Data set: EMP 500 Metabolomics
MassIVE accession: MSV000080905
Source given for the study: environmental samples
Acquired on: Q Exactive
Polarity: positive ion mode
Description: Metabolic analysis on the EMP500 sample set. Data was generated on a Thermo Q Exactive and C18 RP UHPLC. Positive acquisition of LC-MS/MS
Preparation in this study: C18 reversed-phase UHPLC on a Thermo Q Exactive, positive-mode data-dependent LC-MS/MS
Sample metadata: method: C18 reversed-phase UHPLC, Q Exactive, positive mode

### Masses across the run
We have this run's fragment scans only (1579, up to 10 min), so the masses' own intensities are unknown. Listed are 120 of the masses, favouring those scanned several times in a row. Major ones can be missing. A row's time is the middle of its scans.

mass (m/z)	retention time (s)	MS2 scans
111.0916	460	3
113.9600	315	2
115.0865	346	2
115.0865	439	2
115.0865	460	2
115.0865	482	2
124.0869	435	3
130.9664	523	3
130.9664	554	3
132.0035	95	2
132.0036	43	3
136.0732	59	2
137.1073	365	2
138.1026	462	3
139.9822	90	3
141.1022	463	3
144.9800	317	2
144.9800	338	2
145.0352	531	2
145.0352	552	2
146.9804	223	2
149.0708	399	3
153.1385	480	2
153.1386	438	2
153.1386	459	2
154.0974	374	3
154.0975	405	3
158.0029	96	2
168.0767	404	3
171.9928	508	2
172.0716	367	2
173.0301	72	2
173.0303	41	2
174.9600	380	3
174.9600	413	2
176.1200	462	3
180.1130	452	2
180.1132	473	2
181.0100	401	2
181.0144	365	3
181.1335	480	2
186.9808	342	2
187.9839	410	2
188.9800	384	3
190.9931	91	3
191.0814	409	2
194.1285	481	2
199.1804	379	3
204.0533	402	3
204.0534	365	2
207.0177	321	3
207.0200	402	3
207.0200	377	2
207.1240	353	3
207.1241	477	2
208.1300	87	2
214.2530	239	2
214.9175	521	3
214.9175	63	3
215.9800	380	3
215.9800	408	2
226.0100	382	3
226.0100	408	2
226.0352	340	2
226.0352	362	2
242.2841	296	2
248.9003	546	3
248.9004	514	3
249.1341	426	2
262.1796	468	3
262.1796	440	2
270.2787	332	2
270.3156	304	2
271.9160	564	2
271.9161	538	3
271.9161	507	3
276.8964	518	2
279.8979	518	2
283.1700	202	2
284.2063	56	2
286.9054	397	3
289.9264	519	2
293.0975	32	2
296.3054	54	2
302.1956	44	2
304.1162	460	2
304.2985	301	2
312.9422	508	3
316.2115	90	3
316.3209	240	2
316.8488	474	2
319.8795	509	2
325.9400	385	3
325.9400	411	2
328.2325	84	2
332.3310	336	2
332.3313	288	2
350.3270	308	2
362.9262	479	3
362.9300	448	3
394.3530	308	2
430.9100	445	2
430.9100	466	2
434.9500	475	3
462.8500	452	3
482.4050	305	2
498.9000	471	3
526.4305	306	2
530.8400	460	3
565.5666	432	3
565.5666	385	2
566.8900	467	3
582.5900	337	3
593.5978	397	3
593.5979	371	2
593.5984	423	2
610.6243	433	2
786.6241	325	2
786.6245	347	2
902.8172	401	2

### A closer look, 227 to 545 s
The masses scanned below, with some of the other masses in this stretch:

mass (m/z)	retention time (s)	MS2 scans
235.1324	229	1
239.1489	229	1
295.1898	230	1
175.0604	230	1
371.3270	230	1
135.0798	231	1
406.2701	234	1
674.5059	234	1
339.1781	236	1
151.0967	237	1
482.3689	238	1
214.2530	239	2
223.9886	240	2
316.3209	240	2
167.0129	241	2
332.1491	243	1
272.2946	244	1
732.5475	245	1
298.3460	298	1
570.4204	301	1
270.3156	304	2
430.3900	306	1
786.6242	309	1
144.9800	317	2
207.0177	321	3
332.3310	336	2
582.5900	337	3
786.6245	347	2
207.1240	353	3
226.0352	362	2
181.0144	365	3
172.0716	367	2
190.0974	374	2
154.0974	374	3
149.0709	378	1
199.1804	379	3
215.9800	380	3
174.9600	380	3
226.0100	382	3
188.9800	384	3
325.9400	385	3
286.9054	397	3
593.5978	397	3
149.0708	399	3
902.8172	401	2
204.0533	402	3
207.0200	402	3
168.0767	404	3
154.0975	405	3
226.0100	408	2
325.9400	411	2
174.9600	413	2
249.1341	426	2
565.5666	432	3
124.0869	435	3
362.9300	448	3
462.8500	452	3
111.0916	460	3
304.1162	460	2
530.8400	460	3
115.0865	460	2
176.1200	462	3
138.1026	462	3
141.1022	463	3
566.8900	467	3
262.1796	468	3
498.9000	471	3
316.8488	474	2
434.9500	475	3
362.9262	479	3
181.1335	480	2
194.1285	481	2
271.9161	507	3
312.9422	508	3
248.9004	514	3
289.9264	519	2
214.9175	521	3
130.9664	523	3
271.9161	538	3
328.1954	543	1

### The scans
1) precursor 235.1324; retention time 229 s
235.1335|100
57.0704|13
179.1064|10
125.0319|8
Ion formula C14H19O3+; adduct and structure open. (p = 0.99).
Peaks: 57.0704 = C4H9+ (C10H10O3 lost) | 179.1064 = C11H15O2+ (C3H4O lost) | 235.1335 = precursor

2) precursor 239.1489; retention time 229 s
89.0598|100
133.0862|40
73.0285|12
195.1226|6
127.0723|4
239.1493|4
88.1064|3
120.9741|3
[M+H]+ of C10H22O6, probably pentaethylene glycol, OCCOCCOCCOCCOCCO. (p = 0.89). Class: Organooxygen compounds.
Chance of each structure for C10H22O6 [M+H]+: pentaethylene glycol, OCCOCCOCCOCCOCCO, p=89% | other, p=11%
Peaks: 73.0285 = C3H5O2+ | 89.0598 = C4H9O2+ from *CCOCCO | 133.0862 = C6H13O3+ from *CCOCCOCCO | 195.1226 = C8H19O5+ (C2H4O lost) | 239.1493 = precursor

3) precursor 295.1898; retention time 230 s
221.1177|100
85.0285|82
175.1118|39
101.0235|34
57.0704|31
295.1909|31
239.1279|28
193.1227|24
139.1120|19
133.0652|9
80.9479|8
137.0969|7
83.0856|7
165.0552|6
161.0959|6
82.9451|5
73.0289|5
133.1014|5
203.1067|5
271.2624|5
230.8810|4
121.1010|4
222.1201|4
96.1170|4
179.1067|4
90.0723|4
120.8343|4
Ion C17H27O4+, likely [M+H]+ of C17H26O4; structure open. (p = 0.87).
Peaks: 57.0704 = C4H9+ | 73.0289 = C3H5O2+ | 83.0856 = C6H11+ | 85.0285 = C4H5O2+ | 101.0235 = C4H5O3+ (C13H22O lost) | 121.1010 = C9H13+ (C8H14O4 lost) | 133.0652 = C9H9O+ (C8H18O3 lost) | 133.1014 = C10H13+ (C7H14O4 lost) | 137.0969 = C9H13O+ (C8H14O3 lost) | 139.1120 = C9H15O+ (C8H12O3 lost) | 161.0959 = C11H13O+ (C6H14O3 lost) | 165.0552 = C9H9O3+ (C8H18O lost) | 175.1118 = C12H15O+ (C5H12O3 lost) | 179.1067 = C11H15O2+ (C6H12O2 lost) | 193.1227 = C12H17O2+ (C5H10O2 lost) | 221.1177 = C13H17O3+ (C4H10O lost) | 239.1279 = C13H19O4+ (C4H8 lost) | 295.1909 = precursor

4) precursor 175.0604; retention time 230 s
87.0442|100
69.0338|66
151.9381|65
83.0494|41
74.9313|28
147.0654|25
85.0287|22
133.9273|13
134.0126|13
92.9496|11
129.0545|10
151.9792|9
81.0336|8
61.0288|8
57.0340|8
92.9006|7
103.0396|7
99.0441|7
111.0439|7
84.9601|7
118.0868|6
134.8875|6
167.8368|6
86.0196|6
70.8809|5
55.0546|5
Ion C7H11O5+, likely [M+H]+ of C7H10O5; structure open. (p = 0.71).
Chance of each structure: O=COC1COC2C(O)COC12 as [M+H]+, p=41% | [2-(3,4-dihydroxyoxolan-2-yl)-2-hydroxyethyl] formate, O=COCC(O)C1OCC(O)C1O as [M+H-H2O]+, p=6% | 3,5,10,11-tetraoxatricyclo[6.2.1.02,6]undecan-7-ol, OC1C2COC(O2)C2OCOC12 as [M+H]+, p=6% | other, p=47%
Peaks: 55.0546 = C4H7+ (C3H4O5 lost) | 57.0340 = C3H5O+ (C4H6O4 lost) | 61.0288 = C2H5O2+ (C5H6O3 lost) | 69.0338 = C4H5O+ (C3H6O4 lost) | 81.0336 = C5H5O+ (C2H6O4 lost) | 83.0494 = C5H7O+ (C2H4O4 lost) | 85.0287 = C4H5O2+ (C3H6O3 lost) | 87.0442 = C4H7O2+ (C3H4O3 lost) | 99.0441 = C5H7O2+ (C2H4O3 lost) | 103.0396 = C4H7O3+ (C3H4O2 lost) | 111.0439 = C6H7O2+ (CH2O2 + H2O lost) | 129.0545 = C6H9O3+ (CH2O2 lost) | 147.0654 = C6H11O4+ (CO lost)

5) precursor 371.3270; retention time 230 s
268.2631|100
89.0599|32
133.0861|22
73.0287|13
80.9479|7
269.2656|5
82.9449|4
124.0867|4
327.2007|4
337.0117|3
Best ion formula, uncertain: C21H43N2O3+. This scan alone may not settle the call. (p = 0.86).
Peaks: 73.0287 = C3H5O2+ | 268.2631 = C17H34NO+ (C4H9NO2 lost)

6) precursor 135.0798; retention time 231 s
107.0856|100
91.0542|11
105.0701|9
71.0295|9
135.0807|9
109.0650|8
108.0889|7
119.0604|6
Ion C9H11O+, likely [M+H]+ of C9H10O; structure open. (p = 0.97). Class: Benzene and substituted derivatives.
Chance of each structure for C9H10O [M+H]+: 2,4-Dimethylbenzaldehyde, Cc1ccc(C=O)c(C)c1, p=16% | 3,4-Dimethylbenzaldehyde, Cc1ccc(C=O)cc1C, p=9% | 3,5-Dimethylbenzaldehyde, Cc1cc(C)cc(C=O)c1, p=5% | 2,3-Dimethylbenzaldehyde, Cc1cccc(C=O)c1C, p=4% | other, p=66%
Peaks: 91.0542 = C7H7+ (C2H4O lost) | 105.0701 = C8H9+ (CH2O lost) | 107.0856 = C8H11+ (CO lost) | 109.0650 = C7H9O+ (C2H2 lost) | 135.0807 = precursor

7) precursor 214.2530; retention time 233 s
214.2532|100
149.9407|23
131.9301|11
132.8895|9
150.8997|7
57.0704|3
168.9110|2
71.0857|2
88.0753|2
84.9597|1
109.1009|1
Best ion formula, uncertain: C14H32N+.

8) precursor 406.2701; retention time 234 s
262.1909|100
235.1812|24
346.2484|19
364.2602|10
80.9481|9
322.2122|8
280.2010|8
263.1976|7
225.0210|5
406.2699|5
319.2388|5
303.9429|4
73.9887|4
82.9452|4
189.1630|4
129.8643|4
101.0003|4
Ion formula C22H36N3O4+; adduct and structure open. (p = 0.99).
Peaks: 235.1812 = C14H23N2O+ (C8H13NO3 lost) | 262.1909 = C15H24N3O+ (C7H12O3 lost) | 263.1976 = C12H27N2O4+ (C10H9N lost) | 280.2010 = C15H26N3O2+ (C7H10O2 lost) | 319.2388 = C19H31N2O2+ (C3H5NO2 lost) | 322.2122 = C17H28N3O3+ (C5H8O lost) | 346.2484 = C20H32N3O2+ (C2H4O2 lost) | 364.2602 = C20H34N3O3+ (C2H2O lost) | 406.2699 = precursor

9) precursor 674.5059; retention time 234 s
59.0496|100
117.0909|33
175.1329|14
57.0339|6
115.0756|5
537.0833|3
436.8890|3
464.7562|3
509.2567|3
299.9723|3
Best structure, with high confidence: PPG (11), CC(O)COC(C)COC(C)COC(C)COC(C)COC(C)COC(C)COC(C)COC(C)COC(C)COC(C)CO (C33H68O12, [M+NH4]+). (p = 0.93). Class: Organooxygen compounds.
Chance of each structure for C33H68O12 [M+NH4]+: PPG (11), CC(O)COC(C)COC(C)COC(C)COC(C)COC(C)COC(C)COC(C)COC(C)COC(C)COC(C)CO, p=93% | other, p=7%
Peaks: 57.0339 = C3H5O+ | 59.0496 = C3H7O+ | 115.0756 = C6H11O2+ | 117.0909 = C6H13O2+ | 175.1329 = C9H19O3+

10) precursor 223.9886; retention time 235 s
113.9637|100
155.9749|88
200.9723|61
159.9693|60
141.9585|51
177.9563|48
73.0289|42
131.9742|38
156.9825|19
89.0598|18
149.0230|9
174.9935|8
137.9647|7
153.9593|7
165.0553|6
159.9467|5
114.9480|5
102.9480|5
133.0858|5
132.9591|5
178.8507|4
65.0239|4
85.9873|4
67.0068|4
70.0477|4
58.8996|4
Likely inorganic or metal-containing ion. (p = 0.80)

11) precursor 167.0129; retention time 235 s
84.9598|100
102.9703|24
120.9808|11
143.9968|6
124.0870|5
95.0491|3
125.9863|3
Likely inorganic or metal-containing ion. (p = 0.80)

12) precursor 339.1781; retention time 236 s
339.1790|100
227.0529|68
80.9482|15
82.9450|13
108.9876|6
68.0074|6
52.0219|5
Best ion formula, uncertain: C16H28NaO6+. (p = 0.64).
Peaks: 227.0529 = C8H12NaO6+ (C8H16 lost) | 339.1790 = precursor

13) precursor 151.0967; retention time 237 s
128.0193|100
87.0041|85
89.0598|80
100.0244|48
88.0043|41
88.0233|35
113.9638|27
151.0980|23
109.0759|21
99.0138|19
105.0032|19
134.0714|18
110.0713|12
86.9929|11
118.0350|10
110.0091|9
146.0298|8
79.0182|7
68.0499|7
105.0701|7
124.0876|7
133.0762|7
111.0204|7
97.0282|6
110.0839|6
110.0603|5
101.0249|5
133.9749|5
Mass differences fit NH3 to 134.0714. Fragments with one fitting formula: 109.0759 C6H9N2+, 89.0598 C4H9O2+, 68.0499 C4H6N+. Commonly read as 89.0598 (polyethylene glycol unit), though other structures fit.

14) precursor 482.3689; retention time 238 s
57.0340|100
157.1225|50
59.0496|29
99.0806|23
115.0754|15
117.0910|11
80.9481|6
Ion C24H52NO8+, likely [M+NH4]+ of C24H48O8; structure open. (p = 0.87). Class: Organooxygen compounds.
Chance of each structure for C24H48O8 [M+NH4]+: C=CCOCC(C)OCC(C)OCC(C)OCC(C)OCC(C)OCC(C)OCC(C)O (in silico), p=22% | other, p=78%
Peaks: 57.0340 = C3H5O+ | 59.0496 = C3H7O+ | 99.0806 = C6H11O+ | 115.0754 = C6H11O2+ | 117.0910 = C6H13O2+ | 157.1225 = C9H17O2+

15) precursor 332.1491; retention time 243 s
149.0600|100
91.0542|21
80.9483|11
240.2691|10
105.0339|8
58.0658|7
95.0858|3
Ion C18H22NO5+, likely [M+NH4]+ of C18H18O5; structure open. (p = 0.95).
Chance of each structure for C18H18O5 [M+NH4]+: Diethylene glycol dibenzoate, O=C(OCCOCCOC(=O)c1ccccc1)c1ccccc1, p=31% | 2-phenyl-2-[(2-phenyl-1,3-dioxolan-2-yl)oxy]-1,3-dioxolane, c1ccc(C2(OC3(c4ccccc4)OCCO3)OCCO2)cc1, p=4% | other, p=65%
Peaks: 91.0542 = C7H7+ | 105.0339 = C7H5O+ | 149.0600 = C9H9O2+ (C9H13NO3 lost)

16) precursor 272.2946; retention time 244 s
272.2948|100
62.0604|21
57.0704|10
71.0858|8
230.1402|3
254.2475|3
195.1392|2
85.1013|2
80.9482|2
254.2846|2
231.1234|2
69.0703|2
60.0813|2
Ion C17H38NO+, likely [M+H]+ of C17H37NO; structure open. (p = 0.97).
Chance of each structure for C17H37NO [M+H]+: CCCCCCCCCCCCCC(C)NCCO (in silico), p=17% | other, p=83%
Peaks: 57.0704 = C4H9+ | 60.0813 = C3H10N+ | 62.0604 = C2H8NO+ | 69.0703 = C5H9+ | 71.0858 = C5H11+ | 85.1013 = C6H13+ (C11H25NO lost) | 254.2846 = C17H36N+ (H2O lost) | 272.2948 = precursor

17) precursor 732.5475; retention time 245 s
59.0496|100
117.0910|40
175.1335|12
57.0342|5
Best structure, with high confidence: PPG (12), CC(O)COC(C)COC(C)COC(C)COC(C)COC(C)COC(C)COC(C)COC(C)COC(C)COC(C)COC(C)CO (C36H74O13, [M+NH4]+). (p = 0.95). Class: Organooxygen compounds.
Chance of each structure for C36H74O13 [M+NH4]+: PPG (12), CC(O)COC(C)COC(C)COC(C)COC(C)COC(C)COC(C)COC(C)COC(C)COC(C)COC(C)COC(C)CO, p=95% | other, p=5%
Peaks: 57.0342 = C3H5O+ | 59.0496 = C3H7O+ | 117.0910 = C6H13O2+ | 175.1335 = C9H19O3+

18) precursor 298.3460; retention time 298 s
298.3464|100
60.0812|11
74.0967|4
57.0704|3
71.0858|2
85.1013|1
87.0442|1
Best ion formula, uncertain: C20H44N+. (p = 0.80).
Peaks: 57.0704 = C4H9+ | 60.0812 = C3H10N+ | 71.0858 = C5H11+ | 74.0967 = C4H12N+ | 85.1013 = C6H13+ | 298.3464 = precursor

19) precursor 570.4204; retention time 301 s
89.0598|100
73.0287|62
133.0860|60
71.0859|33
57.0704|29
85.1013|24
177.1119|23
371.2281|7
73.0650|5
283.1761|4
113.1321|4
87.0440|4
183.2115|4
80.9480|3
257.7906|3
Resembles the [M+NH4]+ spectrum of Polidocanol (CCCCCCCCCCCCOCCOCCOCCOCCOCCOCCOCCOCCOCCO, m/z 600.4681); the precursor differs by -C2H6. Ion C28H60NO10+, neutral C28H56O10. The formula is firmer than the structure.
Peaks: 57.0704 = C4H9+ | 71.0859 = C5H11+ | 73.0650 = C4H9O+ | 85.1013 = C6H13+ | 87.0440 = C4H7O2+ | 89.0598 = C4H9O2+ | 113.1321 = C8H17+ | 133.0860 = C6H13O3+ | 177.1119 = C8H17O4+ | 283.1761 = C12H27O7+

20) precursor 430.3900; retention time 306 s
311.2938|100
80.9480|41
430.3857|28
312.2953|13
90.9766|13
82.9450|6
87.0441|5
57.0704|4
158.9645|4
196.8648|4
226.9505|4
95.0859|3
[M]+ of C25H52NO4; a weak lead is bis(2-hydroxyethyl)-methyl-(2-octadecanoyloxyethyl)azanium, CCCCCCCCCCCCCCCCCC(=O)OCC[N+](C)(CCO)CCO or something close to it. (p = 0.56).
Peaks: 87.0441 = C4H7O2+ | 311.2938 = C20H39O2+ (C5H13NO2 lost) | 430.3857 = precursor

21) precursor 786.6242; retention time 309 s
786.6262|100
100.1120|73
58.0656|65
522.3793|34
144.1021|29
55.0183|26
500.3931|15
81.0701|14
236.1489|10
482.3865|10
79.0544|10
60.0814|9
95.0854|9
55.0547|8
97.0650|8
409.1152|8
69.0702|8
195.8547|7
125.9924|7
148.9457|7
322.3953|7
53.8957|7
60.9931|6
Lipid: DGTS 38:5 (C48H83NO7, [M+H]+).
Peaks: 55.0183 = C3H3O+ | 55.0547 = C4H7+ | 58.0656 = C3H8N+ | 69.0702 = C5H9+ | 79.0544 = C6H7+ | 81.0701 = C6H9+ | 95.0854 = C7H11+ | 97.0650 = C6H9O+ | 100.1120 = C6H14N+ | 144.1021 = C7H14NO2+ | 236.1489 = C10H22NO5+ | 482.3865 = C28H52NO5+ | 500.3931 = C28H54NO6+ | 522.3793 = C30H52NO6+ | 786.6262 = precursor

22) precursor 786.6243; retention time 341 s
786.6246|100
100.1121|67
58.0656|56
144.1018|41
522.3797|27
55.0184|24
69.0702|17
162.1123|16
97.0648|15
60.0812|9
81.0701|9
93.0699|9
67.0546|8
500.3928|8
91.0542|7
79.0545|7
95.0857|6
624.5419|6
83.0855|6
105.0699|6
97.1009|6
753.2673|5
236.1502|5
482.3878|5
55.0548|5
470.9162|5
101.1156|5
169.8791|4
DGTS or DGTA betaine lipid; DGTS 38:5; C48H83NO7; [M+H]+. Sum composition; the individual chains are not resolved.
Peaks: 55.0184 = C3H3O+ | 55.0548 = C4H7+ | 58.0656 = C3H8N+ | 67.0546 = C5H7+ | 69.0702 = C5H9+ | 79.0545 = C6H7+ | 81.0701 = C6H9+ | 83.0855 = C6H11+ | 91.0542 = C7H7+ | 93.0699 = C7H9+ | 95.0857 = C7H11+ | 97.0648 = C6H9O+ | 97.1009 = C7H13+ | 100.1121 = C6H14N+ | 105.0699 = C8H9+ | 144.1018 = C7H14NO2+ | 162.1123 = C7H16NO3+ | 236.1502 = C10H22NO5+ | 500.3928 = C28H54NO6+ | 522.3797 = C30H52NO6+ | 786.6246 = precursor

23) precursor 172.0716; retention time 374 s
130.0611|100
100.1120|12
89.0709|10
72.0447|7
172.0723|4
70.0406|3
Ion C6H10N3O3+, likely [M+H]+ of C6H9N3O3; structure open. (p = 0.91).
Chance of each structure for C6H9N3O3 [M+H]+: 1-[2-(nitromethylidene)imidazolidin-1-yl]ethanone, CC(=O)N1CCNC1=C[N+](=O)[O-], p=11% | other, p=89%
Peaks: 72.0447 = C3H6NO+ (C3H4N2O2 lost) | 89.0709 = C3H9N2O+ (C3HNO2 lost) | 130.0611 = C4H8N3O2+ (C2H2O lost) | 172.0723 = precursor

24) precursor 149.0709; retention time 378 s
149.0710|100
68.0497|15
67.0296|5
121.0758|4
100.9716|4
Ion formula C8H9N2O+; adduct and structure open. (p = 0.97).
Peaks: 67.0296 = C3H3N2+ (C5H6O lost) | 68.0497 = C4H6N+ (C4H3NO lost) | 121.0758 = C7H9N2+ (CO lost) | 149.0710 = precursor

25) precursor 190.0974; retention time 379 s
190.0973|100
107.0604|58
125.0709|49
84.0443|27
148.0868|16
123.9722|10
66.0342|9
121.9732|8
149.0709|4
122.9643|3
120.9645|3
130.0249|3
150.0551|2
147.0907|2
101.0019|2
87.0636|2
Ion C10H12N3O+, likely [M+H]+ of C10H11N3O; structure open. (p = 0.92).
Chance of each structure for C10H11N3O [M+H]+: Cc1cc(C)n2c(=O)cc(C)nc2n1 (in silico), p=20% | other, p=80%
Peaks: 66.0342 = C4H4N+ (C6H8N2O lost) | 84.0443 = C4H6NO+ (C6H6N2 lost) | 107.0604 = C6H7N2+ (C4H5NO lost) | 125.0709 = C6H9N2O+ (C4H3N lost) | 148.0868 = C8H10N3+ (C2H2O lost) | 149.0709 = C8H9N2O+ (C2H3N lost) | 190.0973 = precursor

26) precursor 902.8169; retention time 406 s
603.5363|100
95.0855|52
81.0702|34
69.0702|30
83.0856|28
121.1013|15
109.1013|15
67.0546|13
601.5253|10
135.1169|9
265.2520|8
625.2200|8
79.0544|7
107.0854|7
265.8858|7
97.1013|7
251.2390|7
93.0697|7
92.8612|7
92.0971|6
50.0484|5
Level 3: TG 54:3 | C57H104O6 | [M+NH4]+. Sum composition; the individual chains are not resolved.
Peaks: 67.0546 = C5H7+ | 69.0702 = C5H9+ | 79.0544 = C6H7+ | 81.0702 = C6H9+ | 83.0856 = C6H11+ | 93.0697 = C7H9+ | 95.0855 = C7H11+ | 97.1013 = C7H13+ | 107.0854 = C8H11+ | 109.1013 = C8H13+ | 121.1013 = C9H13+ | 135.1169 = C10H15+ | 265.2520 = C18H33O+ | 603.5363 = C39H71O4+

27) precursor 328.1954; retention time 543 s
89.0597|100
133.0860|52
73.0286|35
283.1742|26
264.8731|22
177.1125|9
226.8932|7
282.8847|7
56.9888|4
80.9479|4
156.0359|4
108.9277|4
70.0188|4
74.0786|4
[M+NH4]+ of C13H26O8, probably O=COCCOCCOCCOCCOCCOCCO. (p = 0.73). Class: Carboxylic acids and derivatives.
Chance of each structure for C13H26O8 [M+NH4]+: O=COCCOCCOCCOCCOCCOCCO, p=73% | other, p=27%
Peaks: 73.0286 = C3H5O2+ | 89.0597 = C4H9O2+ from *CCOCCO | 133.0860 = C6H13O3+ from *CCOCCOCCO | 177.1125 = C8H17O4+ from *CCOCCOCCOCCO | 283.1742 = C12H27O7+ (CH3NO lost)

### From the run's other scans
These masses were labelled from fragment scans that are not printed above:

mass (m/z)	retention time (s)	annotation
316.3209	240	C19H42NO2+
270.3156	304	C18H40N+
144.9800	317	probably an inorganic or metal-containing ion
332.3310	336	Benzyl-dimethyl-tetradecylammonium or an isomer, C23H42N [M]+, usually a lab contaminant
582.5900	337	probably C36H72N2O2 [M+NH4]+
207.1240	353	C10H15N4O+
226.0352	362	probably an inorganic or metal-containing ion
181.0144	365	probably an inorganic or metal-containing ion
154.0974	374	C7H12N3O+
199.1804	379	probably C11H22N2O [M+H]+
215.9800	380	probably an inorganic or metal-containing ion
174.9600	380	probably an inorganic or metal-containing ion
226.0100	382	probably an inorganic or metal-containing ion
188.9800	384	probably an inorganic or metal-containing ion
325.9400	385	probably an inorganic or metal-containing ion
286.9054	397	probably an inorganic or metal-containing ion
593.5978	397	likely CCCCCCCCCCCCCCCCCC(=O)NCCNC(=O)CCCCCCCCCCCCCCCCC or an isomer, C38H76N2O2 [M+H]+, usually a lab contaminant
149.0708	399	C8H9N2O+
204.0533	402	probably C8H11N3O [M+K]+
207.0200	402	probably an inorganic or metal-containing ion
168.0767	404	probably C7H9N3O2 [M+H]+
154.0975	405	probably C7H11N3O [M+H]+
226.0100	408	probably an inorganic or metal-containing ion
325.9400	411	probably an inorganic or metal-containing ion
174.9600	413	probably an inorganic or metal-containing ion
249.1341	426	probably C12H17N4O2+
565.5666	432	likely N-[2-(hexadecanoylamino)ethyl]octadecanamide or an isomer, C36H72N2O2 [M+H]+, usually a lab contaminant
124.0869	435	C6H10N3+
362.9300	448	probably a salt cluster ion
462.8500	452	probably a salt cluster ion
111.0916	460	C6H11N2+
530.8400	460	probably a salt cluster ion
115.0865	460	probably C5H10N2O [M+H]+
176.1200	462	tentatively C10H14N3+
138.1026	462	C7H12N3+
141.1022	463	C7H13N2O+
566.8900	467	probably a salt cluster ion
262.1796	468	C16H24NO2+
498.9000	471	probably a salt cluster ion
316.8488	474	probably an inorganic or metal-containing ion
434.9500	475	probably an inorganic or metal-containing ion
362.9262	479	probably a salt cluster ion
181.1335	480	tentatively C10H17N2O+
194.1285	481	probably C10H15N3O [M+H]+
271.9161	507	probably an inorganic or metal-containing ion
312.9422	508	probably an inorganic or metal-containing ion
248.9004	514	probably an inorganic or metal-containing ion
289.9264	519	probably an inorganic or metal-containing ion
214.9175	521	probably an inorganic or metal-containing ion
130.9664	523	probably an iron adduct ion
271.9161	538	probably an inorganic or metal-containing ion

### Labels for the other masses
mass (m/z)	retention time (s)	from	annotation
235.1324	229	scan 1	C14H19O3+
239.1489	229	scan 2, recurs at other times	likely pentaethylene glycol, C10H22O6 [M+H]+, usually a lab contaminant (perhaps background, or a peak's tail)
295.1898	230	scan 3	probably C17H26O4 [M+H]+
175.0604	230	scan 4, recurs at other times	probably C7H10O5 [M+H]+ (perhaps background, or a peak's tail)
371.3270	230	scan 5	tentatively C21H43N2O3+
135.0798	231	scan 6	probably C9H10O [M+H]+
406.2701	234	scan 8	C22H36N3O4+
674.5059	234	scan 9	PPG (11), C33H68O12 [M+NH4]+, usually a lab contaminant
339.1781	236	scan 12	tentatively C16H28NaO6+
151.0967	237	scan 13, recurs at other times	unassigned (perhaps background, or a peak's tail)
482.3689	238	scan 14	probably C24H48O8 [M+NH4]+
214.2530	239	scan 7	tentatively C14H32N+
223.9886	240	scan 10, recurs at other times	probably an inorganic or metal-containing ion (perhaps background, or a peak's tail)
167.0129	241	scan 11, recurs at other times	probably an inorganic or metal-containing ion (perhaps background, or a peak's tail)
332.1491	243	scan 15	probably C18H18O5 [M+NH4]+
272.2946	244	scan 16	probably C17H37NO [M+H]+
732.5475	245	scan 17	PPG (12), C36H74O13 [M+NH4]+, usually a lab contaminant
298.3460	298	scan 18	tentatively C20H44N+
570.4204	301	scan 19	probably C28H56O10 [M+NH4]+
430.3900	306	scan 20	tentatively bis(2-hydroxyethyl)-methyl-(2-octadecanoyloxyethyl)azanium or an isomer, C25H52NO4 [M]+, usually a lab contaminant
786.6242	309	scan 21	DGTS 38:5, C48H83NO7 [M+H]+
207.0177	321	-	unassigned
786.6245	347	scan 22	DGTS 38:5, C48H83NO7 [M+H]+
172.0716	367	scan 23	probably C6H9N3O3 [M+H]+
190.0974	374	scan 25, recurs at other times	probably C10H11N3O [M+H]+ (perhaps background, or a peak's tail)
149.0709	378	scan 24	C8H9N2O+
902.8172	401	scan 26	TG 54:3, C57H104O6 [M+NH4]+
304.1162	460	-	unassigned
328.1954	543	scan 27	likely O=COCCOCCOCCOCCOCCOCCO, C13H26O8 [M+NH4]+, usually a lab contaminant